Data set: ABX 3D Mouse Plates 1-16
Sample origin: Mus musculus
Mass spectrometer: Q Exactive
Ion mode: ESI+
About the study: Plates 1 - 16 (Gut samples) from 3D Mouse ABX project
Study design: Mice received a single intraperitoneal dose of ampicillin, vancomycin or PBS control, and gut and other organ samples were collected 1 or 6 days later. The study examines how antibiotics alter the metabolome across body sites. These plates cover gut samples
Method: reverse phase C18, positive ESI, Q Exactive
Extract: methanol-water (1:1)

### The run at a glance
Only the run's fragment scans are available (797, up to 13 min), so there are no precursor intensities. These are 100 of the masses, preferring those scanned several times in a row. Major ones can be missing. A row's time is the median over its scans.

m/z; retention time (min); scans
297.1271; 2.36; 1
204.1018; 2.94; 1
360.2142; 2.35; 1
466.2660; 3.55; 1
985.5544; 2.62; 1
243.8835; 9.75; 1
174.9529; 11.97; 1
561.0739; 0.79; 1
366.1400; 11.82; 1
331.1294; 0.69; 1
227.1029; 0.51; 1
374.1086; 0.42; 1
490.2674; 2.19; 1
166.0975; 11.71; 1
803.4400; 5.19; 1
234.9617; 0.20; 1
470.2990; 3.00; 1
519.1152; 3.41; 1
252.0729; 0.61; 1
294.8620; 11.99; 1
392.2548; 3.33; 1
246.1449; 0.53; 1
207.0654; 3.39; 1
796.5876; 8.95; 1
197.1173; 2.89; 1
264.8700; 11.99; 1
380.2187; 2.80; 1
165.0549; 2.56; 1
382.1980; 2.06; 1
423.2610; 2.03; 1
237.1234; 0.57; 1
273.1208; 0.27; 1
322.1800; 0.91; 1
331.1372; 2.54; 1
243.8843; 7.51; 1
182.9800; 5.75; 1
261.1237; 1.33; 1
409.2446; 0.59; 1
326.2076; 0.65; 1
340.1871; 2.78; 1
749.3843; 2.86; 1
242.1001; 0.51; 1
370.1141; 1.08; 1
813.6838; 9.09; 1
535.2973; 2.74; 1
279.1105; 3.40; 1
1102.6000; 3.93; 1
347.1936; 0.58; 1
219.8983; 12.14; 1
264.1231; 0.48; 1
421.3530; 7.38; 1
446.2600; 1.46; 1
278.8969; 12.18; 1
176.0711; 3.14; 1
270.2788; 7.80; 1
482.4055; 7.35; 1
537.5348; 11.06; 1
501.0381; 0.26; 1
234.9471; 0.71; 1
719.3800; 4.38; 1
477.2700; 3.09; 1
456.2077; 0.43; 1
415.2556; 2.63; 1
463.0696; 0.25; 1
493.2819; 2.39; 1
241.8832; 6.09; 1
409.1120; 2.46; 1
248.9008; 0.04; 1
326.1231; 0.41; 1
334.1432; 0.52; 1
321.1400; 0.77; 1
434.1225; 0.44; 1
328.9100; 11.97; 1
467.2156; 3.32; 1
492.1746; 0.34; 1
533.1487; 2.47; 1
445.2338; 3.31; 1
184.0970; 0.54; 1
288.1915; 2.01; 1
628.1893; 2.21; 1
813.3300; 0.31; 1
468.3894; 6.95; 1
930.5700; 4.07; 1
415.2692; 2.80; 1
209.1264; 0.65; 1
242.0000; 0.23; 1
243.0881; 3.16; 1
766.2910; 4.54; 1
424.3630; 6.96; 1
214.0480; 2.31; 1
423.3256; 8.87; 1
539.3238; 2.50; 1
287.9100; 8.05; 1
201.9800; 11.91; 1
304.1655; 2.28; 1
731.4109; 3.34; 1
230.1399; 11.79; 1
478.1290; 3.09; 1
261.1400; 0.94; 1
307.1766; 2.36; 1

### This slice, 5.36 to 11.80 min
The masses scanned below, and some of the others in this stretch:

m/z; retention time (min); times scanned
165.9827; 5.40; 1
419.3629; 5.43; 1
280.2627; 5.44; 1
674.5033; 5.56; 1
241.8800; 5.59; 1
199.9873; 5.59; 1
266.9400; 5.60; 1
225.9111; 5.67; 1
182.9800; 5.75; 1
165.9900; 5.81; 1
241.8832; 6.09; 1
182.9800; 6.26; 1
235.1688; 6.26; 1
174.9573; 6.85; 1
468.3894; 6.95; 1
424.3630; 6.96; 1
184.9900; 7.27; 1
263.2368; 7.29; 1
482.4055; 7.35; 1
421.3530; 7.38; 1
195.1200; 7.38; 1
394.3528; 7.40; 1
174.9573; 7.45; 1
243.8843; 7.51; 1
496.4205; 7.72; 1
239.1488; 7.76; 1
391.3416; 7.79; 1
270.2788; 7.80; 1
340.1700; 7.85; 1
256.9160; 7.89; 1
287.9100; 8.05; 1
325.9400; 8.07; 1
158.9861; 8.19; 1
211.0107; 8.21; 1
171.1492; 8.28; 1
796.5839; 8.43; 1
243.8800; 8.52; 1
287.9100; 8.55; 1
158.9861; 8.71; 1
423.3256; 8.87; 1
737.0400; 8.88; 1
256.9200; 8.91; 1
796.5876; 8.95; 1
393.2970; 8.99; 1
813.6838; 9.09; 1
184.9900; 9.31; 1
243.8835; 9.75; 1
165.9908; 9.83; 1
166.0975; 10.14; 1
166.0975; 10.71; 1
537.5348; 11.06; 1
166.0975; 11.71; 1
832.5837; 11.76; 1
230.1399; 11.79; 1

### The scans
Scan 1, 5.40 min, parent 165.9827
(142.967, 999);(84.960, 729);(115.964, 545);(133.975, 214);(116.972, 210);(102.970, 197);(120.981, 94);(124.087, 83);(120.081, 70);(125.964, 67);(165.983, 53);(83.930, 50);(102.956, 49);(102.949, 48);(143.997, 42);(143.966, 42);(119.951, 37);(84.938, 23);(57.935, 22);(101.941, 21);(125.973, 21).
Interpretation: Reads as inorganic or metal-containing ion.

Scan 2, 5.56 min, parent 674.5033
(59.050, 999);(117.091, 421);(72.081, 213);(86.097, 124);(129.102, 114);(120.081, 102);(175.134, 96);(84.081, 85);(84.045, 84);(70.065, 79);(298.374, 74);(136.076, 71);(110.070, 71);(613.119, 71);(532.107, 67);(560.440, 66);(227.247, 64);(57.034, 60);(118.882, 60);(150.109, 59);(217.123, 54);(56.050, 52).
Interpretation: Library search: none. Formula: undetermined. By mass alone: 120.081 C8H10N+, 86.097 C5H12N+, 84.081 C5H10N+, 72.081 C4H10N+, 59.050 C3H7O+.

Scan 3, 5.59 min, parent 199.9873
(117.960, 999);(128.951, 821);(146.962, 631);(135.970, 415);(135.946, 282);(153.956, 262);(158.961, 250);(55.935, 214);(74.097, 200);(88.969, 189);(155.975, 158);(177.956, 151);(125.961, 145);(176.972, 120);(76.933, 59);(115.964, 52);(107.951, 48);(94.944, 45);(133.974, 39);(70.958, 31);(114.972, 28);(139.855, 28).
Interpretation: Reads as inorganic or metal-containing ion.

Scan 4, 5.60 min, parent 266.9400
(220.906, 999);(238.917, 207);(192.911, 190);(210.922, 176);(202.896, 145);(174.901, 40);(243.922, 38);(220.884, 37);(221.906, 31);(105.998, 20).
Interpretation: Reads as inorganic or metal-containing ion.

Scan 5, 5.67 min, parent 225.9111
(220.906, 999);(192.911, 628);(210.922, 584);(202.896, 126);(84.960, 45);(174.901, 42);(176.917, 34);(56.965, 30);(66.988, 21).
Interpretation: Reads as inorganic or metal-containing ion.

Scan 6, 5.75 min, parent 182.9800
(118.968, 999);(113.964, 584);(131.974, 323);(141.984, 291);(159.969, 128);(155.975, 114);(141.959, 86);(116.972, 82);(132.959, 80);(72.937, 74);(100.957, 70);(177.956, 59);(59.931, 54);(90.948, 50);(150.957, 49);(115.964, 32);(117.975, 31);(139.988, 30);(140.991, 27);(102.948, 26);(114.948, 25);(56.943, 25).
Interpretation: Reads as inorganic or metal-containing ion.

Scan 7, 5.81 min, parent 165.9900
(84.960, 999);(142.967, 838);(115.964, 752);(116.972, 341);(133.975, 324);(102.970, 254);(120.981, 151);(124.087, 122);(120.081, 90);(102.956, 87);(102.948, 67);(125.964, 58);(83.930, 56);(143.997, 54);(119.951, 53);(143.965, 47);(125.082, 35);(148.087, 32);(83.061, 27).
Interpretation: Reads as inorganic or metal-containing ion.

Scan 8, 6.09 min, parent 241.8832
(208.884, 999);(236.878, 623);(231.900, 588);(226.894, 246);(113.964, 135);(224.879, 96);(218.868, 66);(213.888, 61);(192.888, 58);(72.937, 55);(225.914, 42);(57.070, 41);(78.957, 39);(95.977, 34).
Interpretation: Reads as inorganic or metal-containing ion.

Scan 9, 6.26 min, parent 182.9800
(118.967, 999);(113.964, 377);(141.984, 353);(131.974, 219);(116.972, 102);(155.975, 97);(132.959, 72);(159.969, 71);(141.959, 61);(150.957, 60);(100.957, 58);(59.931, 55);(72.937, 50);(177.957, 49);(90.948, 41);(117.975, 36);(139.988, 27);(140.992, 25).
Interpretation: Reads as inorganic or metal-containing ion.

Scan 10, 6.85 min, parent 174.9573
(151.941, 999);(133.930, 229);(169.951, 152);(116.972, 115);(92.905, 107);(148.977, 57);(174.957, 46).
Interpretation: Reads as inorganic or metal-containing ion.

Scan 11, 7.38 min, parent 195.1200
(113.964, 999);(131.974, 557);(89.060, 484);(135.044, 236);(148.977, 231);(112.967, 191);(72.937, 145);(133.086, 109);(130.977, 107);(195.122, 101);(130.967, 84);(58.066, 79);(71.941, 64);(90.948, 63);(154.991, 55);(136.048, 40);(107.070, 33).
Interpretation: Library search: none. Formula: undetermined.

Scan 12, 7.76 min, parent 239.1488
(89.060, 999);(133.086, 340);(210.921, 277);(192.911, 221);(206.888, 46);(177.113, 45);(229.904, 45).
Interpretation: Assigned product ions: 177.113 C8H17O4+, 133.086 C6H13O3+, 89.060 C4H9O2+. Likely pentaethylene glycol, OCCOCCOCCOCCOCCO (C10H22O6, [M+H]+).
Candidates for C10H22O6 [M+H]+, with the chance of each: pentaethylene glycol, OCCOCCOCCOCCOCCO 0.87 | other 0.13

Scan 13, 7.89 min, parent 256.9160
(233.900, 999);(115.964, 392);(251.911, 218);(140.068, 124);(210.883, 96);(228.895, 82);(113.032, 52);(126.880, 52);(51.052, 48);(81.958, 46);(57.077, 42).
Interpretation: Reads as inorganic or metal-containing ion.

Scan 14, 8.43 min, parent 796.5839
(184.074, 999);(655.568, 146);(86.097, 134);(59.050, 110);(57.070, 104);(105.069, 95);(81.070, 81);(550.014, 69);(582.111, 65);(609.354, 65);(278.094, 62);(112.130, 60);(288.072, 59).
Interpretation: Best ion formula, uncertain: C45H83NO8P+. A better scan would help confirm this.

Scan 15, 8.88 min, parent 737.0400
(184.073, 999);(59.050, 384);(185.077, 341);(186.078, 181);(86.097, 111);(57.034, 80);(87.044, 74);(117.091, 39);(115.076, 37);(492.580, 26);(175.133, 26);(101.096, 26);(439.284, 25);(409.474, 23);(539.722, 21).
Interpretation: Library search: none. Formula: undetermined. By mass alone: 87.044 C4H7O2+, 86.097 C5H12N+, 59.050 C3H7O+, 57.034 C3H5O+.

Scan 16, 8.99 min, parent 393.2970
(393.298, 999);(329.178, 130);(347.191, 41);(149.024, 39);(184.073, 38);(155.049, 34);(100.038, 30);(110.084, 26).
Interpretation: Best ion formula, uncertain: C22H42NaO4+. A better scan would help confirm this.

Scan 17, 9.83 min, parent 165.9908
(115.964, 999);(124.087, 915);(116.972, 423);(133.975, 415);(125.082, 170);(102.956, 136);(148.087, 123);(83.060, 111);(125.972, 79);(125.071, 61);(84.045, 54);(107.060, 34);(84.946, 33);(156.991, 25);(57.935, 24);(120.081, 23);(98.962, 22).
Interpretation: Reads as inorganic or metal-containing ion.

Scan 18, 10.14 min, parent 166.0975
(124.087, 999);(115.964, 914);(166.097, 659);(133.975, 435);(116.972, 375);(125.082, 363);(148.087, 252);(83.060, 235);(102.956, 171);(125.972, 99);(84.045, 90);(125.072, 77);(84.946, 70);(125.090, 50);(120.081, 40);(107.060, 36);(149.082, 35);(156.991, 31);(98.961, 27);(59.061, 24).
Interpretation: Best ion formula, uncertain: C8H12N3O+. This spectrum alone may not be enough to confirm it.

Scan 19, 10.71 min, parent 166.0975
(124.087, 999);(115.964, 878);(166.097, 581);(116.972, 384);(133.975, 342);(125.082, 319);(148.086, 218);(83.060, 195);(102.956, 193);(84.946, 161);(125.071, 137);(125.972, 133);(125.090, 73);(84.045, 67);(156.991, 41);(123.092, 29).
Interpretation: Composition C8H12N3O+; not identified further. A better scan would help confirm this.

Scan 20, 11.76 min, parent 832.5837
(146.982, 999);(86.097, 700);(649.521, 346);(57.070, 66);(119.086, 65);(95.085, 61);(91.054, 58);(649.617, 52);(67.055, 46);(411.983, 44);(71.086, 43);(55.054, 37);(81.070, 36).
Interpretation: Assigned product ions: 146.982 C2H5NaO4P+, 119.086 C9H11+, 86.097 C5H12N+, 57.070 C4H9+. C46H84NNaO8P+; most likely C46H84NO8P as [M+Na]+. No structure assigned.

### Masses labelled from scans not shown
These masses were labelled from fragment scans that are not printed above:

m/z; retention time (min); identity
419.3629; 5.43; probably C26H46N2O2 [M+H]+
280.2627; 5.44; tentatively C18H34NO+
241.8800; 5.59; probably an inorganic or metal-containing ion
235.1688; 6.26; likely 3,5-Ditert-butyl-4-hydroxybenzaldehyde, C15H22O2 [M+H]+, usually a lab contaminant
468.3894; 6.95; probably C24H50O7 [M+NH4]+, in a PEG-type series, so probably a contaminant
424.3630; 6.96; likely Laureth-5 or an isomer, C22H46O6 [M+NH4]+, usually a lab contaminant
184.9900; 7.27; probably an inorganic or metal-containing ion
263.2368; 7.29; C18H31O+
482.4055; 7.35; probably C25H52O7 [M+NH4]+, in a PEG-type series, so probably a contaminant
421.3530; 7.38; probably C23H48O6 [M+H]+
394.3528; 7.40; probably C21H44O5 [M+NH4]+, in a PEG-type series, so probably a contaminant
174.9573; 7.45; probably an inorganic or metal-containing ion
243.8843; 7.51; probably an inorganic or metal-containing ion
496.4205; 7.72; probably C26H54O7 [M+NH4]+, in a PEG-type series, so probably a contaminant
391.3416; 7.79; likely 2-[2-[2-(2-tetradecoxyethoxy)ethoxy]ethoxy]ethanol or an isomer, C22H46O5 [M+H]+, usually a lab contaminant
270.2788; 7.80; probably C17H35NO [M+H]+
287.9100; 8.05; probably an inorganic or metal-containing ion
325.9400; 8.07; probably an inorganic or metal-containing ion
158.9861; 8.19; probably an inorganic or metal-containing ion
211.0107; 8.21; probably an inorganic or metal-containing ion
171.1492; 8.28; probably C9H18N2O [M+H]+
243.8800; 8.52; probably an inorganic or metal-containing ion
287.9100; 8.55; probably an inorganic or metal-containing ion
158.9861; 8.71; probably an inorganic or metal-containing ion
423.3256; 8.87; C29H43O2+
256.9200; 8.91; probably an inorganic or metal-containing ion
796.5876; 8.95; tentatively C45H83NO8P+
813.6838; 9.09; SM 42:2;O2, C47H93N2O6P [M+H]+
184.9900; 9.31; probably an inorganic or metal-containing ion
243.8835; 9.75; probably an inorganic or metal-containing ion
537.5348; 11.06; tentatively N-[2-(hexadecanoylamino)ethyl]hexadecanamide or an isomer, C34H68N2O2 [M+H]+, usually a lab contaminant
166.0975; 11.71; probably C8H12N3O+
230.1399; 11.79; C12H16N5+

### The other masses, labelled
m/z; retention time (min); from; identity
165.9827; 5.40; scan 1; probably an inorganic or metal-containing ion
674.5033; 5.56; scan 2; unlabelled
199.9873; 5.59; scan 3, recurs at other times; probably an inorganic or metal-containing ion (perhaps background, or a peak's tail)
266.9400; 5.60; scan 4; probably an inorganic or metal-containing ion
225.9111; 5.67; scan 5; probably an inorganic or metal-containing ion
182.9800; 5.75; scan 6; probably an inorganic or metal-containing ion
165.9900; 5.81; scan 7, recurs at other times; probably an inorganic or metal-containing ion (perhaps background, or a peak's tail)
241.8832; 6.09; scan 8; probably an inorganic or metal-containing ion
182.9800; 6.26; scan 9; probably an inorganic or metal-containing ion
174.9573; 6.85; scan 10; probably an inorganic or metal-containing ion
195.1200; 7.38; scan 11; unlabelled
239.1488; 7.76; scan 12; likely pentaethylene glycol, C10H22O6 [M+H]+, usually a lab contaminant
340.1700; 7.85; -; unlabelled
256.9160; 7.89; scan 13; probably an inorganic or metal-containing ion
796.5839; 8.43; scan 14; tentatively C45H83NO8P+
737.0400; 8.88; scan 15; unlabelled
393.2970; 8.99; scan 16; tentatively C22H42NaO4+
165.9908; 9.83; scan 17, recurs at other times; probably an inorganic or metal-containing ion (perhaps background, or a peak's tail)
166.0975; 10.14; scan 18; tentatively C8H12N3O+
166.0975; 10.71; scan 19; probably C8H12N3O+
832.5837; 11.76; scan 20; probably C46H84NO8P [M+Na]+